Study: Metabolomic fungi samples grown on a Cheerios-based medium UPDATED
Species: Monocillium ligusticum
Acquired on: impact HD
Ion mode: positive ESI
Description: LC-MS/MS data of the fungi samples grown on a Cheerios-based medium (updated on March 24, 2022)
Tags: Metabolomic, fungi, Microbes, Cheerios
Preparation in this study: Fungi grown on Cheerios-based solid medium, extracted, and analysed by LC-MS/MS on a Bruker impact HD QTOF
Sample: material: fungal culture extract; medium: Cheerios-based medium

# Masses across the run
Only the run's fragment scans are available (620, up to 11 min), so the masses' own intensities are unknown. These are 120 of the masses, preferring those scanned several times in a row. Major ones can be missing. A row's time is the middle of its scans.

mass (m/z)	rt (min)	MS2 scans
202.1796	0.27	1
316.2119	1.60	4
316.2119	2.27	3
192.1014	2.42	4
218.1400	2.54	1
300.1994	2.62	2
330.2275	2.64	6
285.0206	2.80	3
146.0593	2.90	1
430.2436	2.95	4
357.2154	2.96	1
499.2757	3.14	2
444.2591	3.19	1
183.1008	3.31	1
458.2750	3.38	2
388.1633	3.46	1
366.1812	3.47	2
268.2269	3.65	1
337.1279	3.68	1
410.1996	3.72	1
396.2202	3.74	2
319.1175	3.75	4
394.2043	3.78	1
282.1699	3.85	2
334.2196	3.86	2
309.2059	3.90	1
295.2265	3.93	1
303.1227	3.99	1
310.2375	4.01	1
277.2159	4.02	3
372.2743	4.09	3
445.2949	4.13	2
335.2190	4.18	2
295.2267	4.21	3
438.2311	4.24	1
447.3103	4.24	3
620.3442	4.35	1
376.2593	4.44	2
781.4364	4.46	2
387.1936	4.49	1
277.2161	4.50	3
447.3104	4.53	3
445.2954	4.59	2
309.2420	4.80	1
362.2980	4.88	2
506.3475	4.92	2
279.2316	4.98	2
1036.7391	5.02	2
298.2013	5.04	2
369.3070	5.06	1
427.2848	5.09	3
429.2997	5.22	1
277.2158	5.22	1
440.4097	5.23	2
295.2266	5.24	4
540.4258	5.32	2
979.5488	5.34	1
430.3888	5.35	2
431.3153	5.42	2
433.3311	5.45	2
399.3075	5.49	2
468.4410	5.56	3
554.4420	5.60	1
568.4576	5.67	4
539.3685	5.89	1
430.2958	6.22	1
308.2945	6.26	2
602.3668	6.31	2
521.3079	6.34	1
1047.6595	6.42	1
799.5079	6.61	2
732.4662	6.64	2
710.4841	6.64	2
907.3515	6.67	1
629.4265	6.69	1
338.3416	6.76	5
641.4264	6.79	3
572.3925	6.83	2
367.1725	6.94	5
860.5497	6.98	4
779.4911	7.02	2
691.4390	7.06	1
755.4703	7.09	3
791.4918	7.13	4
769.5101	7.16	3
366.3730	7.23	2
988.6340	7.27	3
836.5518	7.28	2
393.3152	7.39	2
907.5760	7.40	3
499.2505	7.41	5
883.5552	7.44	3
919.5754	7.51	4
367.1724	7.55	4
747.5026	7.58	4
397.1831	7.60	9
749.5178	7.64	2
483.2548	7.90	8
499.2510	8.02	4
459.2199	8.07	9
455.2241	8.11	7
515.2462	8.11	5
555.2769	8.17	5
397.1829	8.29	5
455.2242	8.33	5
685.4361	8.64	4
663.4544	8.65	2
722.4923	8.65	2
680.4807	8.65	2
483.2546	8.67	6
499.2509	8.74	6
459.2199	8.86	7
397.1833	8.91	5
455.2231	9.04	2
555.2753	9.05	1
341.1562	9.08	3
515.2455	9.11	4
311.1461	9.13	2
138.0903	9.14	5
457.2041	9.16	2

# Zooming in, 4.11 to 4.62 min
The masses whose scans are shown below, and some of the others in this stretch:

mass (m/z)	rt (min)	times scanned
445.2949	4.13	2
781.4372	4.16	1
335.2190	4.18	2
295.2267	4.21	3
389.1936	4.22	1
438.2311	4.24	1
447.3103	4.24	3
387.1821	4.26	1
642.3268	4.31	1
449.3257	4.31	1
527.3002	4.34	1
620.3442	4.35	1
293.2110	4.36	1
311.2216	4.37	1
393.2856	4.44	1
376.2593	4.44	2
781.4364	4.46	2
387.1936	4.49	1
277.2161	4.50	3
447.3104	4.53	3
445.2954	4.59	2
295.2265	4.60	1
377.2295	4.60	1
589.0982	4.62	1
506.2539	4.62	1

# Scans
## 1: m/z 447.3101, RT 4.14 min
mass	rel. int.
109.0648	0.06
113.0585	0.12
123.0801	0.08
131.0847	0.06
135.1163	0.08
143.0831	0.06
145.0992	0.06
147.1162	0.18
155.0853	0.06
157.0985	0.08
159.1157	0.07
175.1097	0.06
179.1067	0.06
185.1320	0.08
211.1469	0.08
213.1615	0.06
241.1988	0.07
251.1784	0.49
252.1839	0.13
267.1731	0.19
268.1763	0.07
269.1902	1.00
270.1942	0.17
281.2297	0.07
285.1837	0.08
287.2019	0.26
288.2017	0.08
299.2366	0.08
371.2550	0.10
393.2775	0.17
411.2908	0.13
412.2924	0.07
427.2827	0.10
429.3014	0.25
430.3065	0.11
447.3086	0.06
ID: Ion formula probably C27H43O5+. This scan alone may not settle the call.

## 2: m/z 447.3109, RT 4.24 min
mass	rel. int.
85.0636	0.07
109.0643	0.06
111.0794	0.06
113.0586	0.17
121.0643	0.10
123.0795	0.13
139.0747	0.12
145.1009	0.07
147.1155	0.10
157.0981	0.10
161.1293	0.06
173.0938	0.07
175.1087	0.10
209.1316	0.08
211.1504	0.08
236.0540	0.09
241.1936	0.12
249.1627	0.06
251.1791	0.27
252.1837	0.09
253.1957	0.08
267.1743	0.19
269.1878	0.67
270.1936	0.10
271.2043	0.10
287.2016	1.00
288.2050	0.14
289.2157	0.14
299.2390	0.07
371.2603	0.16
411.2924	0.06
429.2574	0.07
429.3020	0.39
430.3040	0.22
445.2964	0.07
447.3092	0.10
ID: Composition C27H43O5+; not identified further.

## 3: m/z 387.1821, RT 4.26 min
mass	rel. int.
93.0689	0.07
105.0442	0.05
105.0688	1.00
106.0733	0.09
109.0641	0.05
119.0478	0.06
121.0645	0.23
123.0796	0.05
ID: C22H27O6+; most likely C22H26O6 as [M+H]+. No structure assigned.
Chance of each structure for C22H26O6 [M+H]+: Cc1ccc(C2OC3COC(c4ccc(C)cc4)OC3C(C(O)CO)O2)cc1: 0.51; Cc1ccc(C2OCC(C3OC(c4ccc(C)cc4)OC3C(O)CO)O2)cc1: 0.05; Cc1ccc(C2OCC(C(O)C(O)C3COC(c4ccc(C)cc4)O3)O2)cc1: 0.04; something else: 0.40
Peak assignments: 121.0645 C8H9O+; 119.0478 C8H7O+; 109.0641 C7H9O+; 105.0688 C8H9+; 93.0689 C7H9+

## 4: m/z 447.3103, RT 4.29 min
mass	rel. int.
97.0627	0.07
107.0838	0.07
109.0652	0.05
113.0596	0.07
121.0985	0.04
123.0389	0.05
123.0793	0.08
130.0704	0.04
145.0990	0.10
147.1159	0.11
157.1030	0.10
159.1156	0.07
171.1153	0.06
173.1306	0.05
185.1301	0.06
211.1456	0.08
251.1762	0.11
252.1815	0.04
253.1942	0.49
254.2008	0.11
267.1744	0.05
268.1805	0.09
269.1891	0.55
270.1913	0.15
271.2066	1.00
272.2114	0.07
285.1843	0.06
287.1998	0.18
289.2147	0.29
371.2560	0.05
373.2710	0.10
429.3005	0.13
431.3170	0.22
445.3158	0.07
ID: C27H43O5+; most likely C27H42O5 as [M+H]+. No structure assigned.
Peak assignments: 373.2710 C24H37O3+; 371.2560 C24H35O3+; 289.2147 C19H29O2+; 287.1998 C19H27O2+; 285.1843 C19H25O2+; 269.1891 C19H25O+; 254.2008 C19H26+•; 253.1942 C19H25+; 171.1153 C13H15+; 159.1156 C12H15+; 147.1159 C11H15+; 113.0596 C6H9O2+; 109.0652 C7H9O+

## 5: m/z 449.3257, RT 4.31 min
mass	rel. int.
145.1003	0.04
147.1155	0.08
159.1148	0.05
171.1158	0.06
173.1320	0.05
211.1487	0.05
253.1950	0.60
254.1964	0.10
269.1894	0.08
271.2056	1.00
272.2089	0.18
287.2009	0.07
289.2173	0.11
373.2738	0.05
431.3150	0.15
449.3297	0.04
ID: C27H45O5+; most likely C27H44O5 as [M+H]+. No structure assigned.
Chance of each structure for C27H44O5 [M+H]+: Asperagenin, CC1C2C(CC3C4CC(O)C5CC(O)CCC5(C)C4CCC32C)OC12CCC(C)(O)CO2: 0.07; CC1C2C(CC3C4CCC5CC(O)CC(O)C5(C)C4CCC32C)OC12CCC(C)(O)CO2: 0.03; something else: 0.90
Peak assignments: 431.3150 C27H43O4+; 373.2738 C24H37O3+; 271.2056 C19H27O+; 173.1320 C13H17+; 171.1158 C13H15+; 147.1155 C11H15+; 145.1003 C11H13+

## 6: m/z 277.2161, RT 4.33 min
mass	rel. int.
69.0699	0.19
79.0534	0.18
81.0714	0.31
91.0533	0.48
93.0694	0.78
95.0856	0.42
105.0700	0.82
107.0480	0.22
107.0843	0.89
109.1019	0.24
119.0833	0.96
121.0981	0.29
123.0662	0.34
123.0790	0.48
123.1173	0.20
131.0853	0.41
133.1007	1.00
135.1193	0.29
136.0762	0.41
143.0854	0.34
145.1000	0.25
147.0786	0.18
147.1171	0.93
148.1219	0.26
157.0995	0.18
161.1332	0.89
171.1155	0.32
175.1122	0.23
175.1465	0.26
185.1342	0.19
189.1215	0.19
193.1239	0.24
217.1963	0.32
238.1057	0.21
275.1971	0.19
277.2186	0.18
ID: Composition C18H29O2+; not identified further. This scan alone may not settle the call.
Peak assignments: 175.1465 C13H19+; 147.1171 C11H15+; 145.1000 C11H13+; 143.0854 C11H11+; 133.1007 C10H13+; 131.0853 C10H11+; 107.0843 C8H11+; 107.0480 C7H7O+; 105.0700 C8H9+; 95.0856 C7H11+; 93.0694 C7H9+; 91.0533 C7H7+; 79.0534 C6H7+; 69.0699 C5H9+

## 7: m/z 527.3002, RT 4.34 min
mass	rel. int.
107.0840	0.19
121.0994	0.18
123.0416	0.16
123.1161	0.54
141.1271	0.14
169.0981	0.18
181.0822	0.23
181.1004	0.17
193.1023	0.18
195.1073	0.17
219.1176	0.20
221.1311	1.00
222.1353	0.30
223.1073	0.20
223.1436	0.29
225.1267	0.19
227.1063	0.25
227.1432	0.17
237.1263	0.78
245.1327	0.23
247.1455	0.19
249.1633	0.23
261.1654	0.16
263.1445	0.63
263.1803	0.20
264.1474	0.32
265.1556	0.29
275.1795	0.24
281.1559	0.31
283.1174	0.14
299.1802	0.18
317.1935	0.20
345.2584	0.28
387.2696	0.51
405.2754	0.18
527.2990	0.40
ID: By mass alone: 141.1271 C9H17O+, 123.1161 C9H15+.

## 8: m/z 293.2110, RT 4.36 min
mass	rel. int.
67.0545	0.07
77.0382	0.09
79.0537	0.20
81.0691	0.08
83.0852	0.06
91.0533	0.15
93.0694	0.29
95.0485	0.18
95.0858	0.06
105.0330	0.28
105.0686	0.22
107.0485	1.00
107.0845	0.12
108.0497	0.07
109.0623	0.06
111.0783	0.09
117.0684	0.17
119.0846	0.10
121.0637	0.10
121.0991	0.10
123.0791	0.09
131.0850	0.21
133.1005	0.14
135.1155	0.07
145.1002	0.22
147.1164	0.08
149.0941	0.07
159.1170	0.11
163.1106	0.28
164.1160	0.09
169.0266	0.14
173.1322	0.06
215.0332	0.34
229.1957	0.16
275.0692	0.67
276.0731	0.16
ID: Composition C18H29O3+; not identified further.
Peak assignments: 173.1322 C13H17+; 163.1106 C11H15O+; 159.1170 C12H15+; 147.1164 C11H15+; 145.1002 C11H13+; 135.1155 C10H15+; 133.1005 C10H13+; 131.0850 C10H11+; 121.0637 C8H9O+; 119.0846 C9H11+; 117.0684 C9H9+; 107.0845 C8H11+; 107.0485 C7H7O+; 105.0686 C8H9+; 105.0330 C7H5O+; 95.0858 C7H11+; 95.0485 C6H7O+; 93.0694 C7H9+; 91.0533 C7H7+; 83.0852 C6H11+; 81.0691 C6H9+; 79.0537 C6H7+; 77.0382 C6H5+; 67.0545 C5H7+

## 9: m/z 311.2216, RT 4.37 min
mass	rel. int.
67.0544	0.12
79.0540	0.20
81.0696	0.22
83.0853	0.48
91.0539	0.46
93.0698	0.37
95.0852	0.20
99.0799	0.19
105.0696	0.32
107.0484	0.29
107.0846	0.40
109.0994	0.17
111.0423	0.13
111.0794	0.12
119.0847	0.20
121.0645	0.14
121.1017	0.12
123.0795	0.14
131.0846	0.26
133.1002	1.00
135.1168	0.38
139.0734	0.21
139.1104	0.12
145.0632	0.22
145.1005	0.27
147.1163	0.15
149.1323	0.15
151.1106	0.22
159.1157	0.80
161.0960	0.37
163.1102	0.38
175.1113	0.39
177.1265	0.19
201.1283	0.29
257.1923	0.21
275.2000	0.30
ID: Composition C18H31O4+; not identified further.
Peak assignments: 275.2000 C18H27O2+; 177.1265 C12H17O+; 163.1102 C11H15O+; 161.0960 C11H13O+; 159.1157 C12H15+; 151.1106 C10H15O+; 149.1323 C11H17+; 147.1163 C11H15+; 145.1005 C11H13+; 145.0632 C10H9O+; 139.1104 C9H15O+; 135.1168 C10H15+; 133.1002 C10H13+; 131.0846 C10H11+; 121.0645 C8H9O+; 119.0847 C9H11+; 111.0794 C7H11O+; 107.0846 C8H11+; 107.0484 C7H7O+; 105.0696 C8H9+; 99.0799 C6H11O+; 95.0852 C7H11+; 93.0698 C7H9+; 91.0539 C7H7+; 83.0853 C6H11+; 81.0696 C6H9+; 79.0540 C6H7+; 67.0544 C5H7+

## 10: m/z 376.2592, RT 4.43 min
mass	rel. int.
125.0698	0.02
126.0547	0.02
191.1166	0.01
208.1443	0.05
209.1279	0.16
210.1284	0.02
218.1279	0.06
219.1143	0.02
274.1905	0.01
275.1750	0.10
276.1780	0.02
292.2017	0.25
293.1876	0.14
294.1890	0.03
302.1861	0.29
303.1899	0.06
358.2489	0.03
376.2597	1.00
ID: Likely CC(C)(C)C(=O)Nc1cc(NC(=O)C(C)(C)C)cc(NC(=O)C(C)(C)C)c1 (C21H33N3O3, [M+H]+). Likely class: Benzene and substituted derivatives.
Chance of each structure for C21H33N3O3 [M+H]+: CC(C)(C)C(=O)Nc1cc(NC(=O)C(C)(C)C)cc(NC(=O)C(C)(C)C)c1: 0.71; something else: 0.29
Peak assignments: 376.2597 C21H34N3O3+ (precursor); 358.2489 C21H32N3O2+; 275.1750 C16H23N2O2+ from *c1cc(NC(=O)C(C)(C)C)cc(NC(=O)C(C)(C)C)c1; 274.1905 C16H24N3O+; 218.1279 C12H16N3O+; 209.1279 C11H17N2O2+; 208.1443 C11H18N3O+; 191.1166 C11H15N2O+; 126.0547 C6H8NO2+; 125.0698 C6H9N2O+

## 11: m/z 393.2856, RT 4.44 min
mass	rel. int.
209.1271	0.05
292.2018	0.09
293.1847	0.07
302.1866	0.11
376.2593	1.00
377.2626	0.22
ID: Elutes with scan 10, and together they fit one molecule, C21H33N3O3, as [M+H]+ there and [M+NH4]+ here. [M+NH4]+ of C21H33N3O3; best candidate, uncertain: CC(C)(C)C(=O)Nc1cc(NC(=O)C(C)(C)C)cc(NC(=O)C(C)(C)C)c1.
Chance of each structure for C21H33N3O3 [M+NH4]+: CC(C)(C)C(=O)Nc1cc(NC(=O)C(C)(C)C)cc(NC(=O)C(C)(C)C)c1: 0.67; N-[3,5-bis(2-methylbutanoylamino)phenyl]-2-methylbutanamide, CCC(C)C(=O)Nc1cc(NC(=O)C(C)CC)cc(NC(=O)C(C)CC)c1: 0.05; something else: 0.28
Peak assignments: 376.2593 C21H34N3O3+; 302.1866 C19H26O3+•; 293.1847 C16H25N2O3+; 209.1271 C11H17N2O2+

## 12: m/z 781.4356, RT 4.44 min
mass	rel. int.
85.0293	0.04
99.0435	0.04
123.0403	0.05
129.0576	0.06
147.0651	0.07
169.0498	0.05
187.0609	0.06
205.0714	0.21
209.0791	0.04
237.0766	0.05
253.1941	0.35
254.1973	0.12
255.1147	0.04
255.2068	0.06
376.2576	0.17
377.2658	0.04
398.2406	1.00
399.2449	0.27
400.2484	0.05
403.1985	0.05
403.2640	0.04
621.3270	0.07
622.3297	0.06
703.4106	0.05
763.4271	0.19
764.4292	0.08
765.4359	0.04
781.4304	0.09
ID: Ion formula probably C41H65O14+. This scan alone may not settle the call. Some main peaks are unassigned, so the spectrum may be mixed.

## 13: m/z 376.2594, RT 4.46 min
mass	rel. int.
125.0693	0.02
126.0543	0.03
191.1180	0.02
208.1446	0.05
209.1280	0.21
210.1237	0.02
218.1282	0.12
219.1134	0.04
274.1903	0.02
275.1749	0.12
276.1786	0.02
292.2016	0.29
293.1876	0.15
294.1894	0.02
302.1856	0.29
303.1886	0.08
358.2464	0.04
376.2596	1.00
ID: Likely CC(C)(C)C(=O)Nc1cc(NC(=O)C(C)(C)C)cc(NC(=O)C(C)(C)C)c1 (C21H33N3O3, [M+H]+).
Chance of each structure for C21H33N3O3 [M+H]+: CC(C)(C)C(=O)Nc1cc(NC(=O)C(C)(C)C)cc(NC(=O)C(C)(C)C)c1: 0.70; something else: 0.30
Peak assignments: 376.2596 C21H34N3O3+ (precursor); 358.2464 C21H32N3O2+; 302.1856 C17H24N3O2+; 292.2016 C16H26N3O2+ from *Nc1cc(NC(=O)C(C)(C)C)cc(NC(=O)C(C)(C)C)c1; 275.1749 C16H23N2O2+ from *c1cc(NC(=O)C(C)(C)C)cc(NC(=O)C(C)(C)C)c1; 274.1903 C16H24N3O+; 218.1282 C12H16N3O+; 209.1280 C11H17N2O2+; 191.1180 C11H15N2O+; 126.0543 C6H8NO2+

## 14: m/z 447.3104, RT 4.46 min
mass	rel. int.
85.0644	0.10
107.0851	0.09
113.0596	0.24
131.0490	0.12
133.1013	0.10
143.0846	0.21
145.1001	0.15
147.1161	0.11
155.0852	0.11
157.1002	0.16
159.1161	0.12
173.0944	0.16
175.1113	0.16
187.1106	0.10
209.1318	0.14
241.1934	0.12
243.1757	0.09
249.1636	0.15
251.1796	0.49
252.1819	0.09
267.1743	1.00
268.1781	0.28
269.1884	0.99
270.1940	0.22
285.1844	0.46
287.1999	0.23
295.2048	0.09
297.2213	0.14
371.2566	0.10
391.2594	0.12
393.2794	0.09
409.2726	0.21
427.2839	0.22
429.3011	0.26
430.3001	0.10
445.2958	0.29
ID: Ion formula probably C27H43O5+.
Peak assignments: 371.2566 C24H35O3+; 297.2213 C21H29O+; 287.1999 C19H27O2+; 285.1844 C19H25O2+; 269.1884 C19H25O+; 241.1934 C18H25+; 209.1318 C16H17+; 187.1106 C13H15O+; 175.1113 C12H15O+; 173.0944 C12H13O+; 159.1161 C12H15+; 157.1002 C12H13+; 155.0852 C12H11+; 147.1161 C11H15+; 145.1001 C11H13+; 143.0846 C11H11+; 133.1013 C10H13+; 131.0490 C9H7O+; 113.0596 C6H9O2+; 107.0851 C8H11+; 85.0644 C5H9O+

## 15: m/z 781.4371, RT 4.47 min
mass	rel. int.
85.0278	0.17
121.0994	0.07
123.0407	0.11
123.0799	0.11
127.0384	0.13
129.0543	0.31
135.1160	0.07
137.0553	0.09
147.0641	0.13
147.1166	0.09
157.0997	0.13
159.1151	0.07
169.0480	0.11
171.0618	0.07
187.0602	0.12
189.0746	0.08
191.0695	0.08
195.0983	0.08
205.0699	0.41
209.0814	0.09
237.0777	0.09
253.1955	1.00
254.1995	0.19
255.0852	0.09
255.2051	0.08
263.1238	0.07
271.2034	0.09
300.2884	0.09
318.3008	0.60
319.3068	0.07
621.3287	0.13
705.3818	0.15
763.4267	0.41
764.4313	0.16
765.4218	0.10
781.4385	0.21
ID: C41H65O14+; most likely C41H64O14 as [M+H]+. No structure assigned.

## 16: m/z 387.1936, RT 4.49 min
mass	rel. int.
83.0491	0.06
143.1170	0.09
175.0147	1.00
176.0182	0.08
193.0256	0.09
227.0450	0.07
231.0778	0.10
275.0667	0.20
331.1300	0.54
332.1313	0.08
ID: Ion formula probably C19H32O6P+.
Chance of each structure for C19H31O6P [M+H]+: CC(C)(C)c1ccc(OP2(=O)OCC(CO)(CO)CO2)c(C(C)(C)C)c1 (in silico): 0.18; something else: 0.82
Peak assignments: 331.1300 C15H24O6P+; 275.0667 C11H16O6P+; 231.0778 C10H16O4P+; 227.0450 C10H12O4P+; 193.0256 C6H10O5P+; 175.0147 C6H8O4P+; 83.0491 C5H7O+

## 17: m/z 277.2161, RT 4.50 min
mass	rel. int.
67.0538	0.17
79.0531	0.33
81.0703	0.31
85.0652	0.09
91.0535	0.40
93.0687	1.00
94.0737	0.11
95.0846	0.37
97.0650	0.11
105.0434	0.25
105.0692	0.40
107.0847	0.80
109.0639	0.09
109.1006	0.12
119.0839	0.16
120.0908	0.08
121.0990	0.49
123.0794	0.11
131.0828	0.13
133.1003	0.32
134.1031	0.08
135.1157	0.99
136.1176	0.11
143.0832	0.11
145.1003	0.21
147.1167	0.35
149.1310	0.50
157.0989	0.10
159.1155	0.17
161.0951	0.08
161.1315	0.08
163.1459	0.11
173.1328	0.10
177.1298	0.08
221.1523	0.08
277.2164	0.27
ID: Composition C18H29O2+; not identified further.
Peak assignments: 277.2164 C18H29O2+ (precursor); 221.1523 C14H21O2+; 161.1315 C12H17+; 161.0951 C11H13O+; 159.1155 C12H15+; 149.1310 C11H17+; 147.1167 C11H15+; 145.1003 C11H13+; 135.1157 C10H15+; 133.1003 C10H13+; 109.1006 C8H13+; 109.0639 C7H9O+; 107.0847 C8H11+; 105.0692 C8H9+; 97.0650 C6H9O+; 95.0846 C7H11+; 93.0687 C7H9+; 91.0535 C7H7+; 85.0652 C5H9O+; 81.0703 C6H9+; 79.0531 C6H7+; 67.0538 C5H7+

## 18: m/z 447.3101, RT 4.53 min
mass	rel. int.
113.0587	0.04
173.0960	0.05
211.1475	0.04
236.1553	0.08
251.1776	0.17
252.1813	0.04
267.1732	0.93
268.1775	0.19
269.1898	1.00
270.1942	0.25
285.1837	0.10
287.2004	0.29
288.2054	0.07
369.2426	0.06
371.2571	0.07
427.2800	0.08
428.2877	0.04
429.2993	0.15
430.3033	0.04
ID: Ion formula probably C27H43O5+. Some main peaks are unassigned, so the spectrum may be mixed.

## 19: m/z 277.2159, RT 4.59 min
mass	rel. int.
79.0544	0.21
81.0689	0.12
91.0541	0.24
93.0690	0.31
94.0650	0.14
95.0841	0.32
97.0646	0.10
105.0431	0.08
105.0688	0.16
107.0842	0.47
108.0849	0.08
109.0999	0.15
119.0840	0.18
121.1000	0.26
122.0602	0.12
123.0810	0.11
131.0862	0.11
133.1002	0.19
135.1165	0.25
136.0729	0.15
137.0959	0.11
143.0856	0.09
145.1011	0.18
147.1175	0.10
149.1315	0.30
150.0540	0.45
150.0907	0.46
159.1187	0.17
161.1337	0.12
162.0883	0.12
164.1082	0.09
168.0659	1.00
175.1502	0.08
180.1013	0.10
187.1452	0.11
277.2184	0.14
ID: Composition C18H29O2+; not identified further.

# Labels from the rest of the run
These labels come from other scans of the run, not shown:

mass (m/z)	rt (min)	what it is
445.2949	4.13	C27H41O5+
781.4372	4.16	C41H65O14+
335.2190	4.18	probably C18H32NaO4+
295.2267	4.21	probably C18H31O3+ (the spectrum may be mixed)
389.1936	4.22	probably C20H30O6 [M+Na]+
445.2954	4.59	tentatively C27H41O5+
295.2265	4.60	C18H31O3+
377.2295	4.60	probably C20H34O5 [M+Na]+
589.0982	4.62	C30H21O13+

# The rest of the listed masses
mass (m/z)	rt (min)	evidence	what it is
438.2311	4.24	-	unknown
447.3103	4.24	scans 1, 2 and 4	probably C27H42O5 [M+H]+
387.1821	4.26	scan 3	probably C22H26O6 [M+H]+
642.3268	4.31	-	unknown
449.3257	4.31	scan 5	probably C27H44O5 [M+H]+
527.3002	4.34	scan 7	unknown
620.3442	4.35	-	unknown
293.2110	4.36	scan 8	C18H29O3+
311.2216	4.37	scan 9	C18H31O4+
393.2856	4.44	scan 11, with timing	probably [M+NH4]+ of the molecule that gives 376.2593 (C21H33N3O3), usually a lab contaminant
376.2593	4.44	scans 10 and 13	likely CC(C)(C)C(=O)Nc1cc(NC(=O)C(C)(C)C)cc(NC(=O)C(C)(C)C)c1, C21H33N3O3 [M+H]+, usually a lab contaminant
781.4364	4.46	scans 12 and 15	probably C41H64O14 [M+H]+
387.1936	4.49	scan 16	tentatively C19H32O6P+
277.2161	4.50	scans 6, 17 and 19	probably C18H29O2+
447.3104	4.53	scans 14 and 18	tentatively C27H43O5+
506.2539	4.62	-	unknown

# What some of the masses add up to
- At 4.44 min, 2 masses probably come from one molecule, likely CC(C)(C)C(=O)Nc1cc(NC(=O)C(C)(C)C)cc(NC(=O)C(C)(C)C)c1 (C21H33N3O3), usually a lab contaminant: 376.2593 [M+H]+ and 393.2856 [M+NH4]+.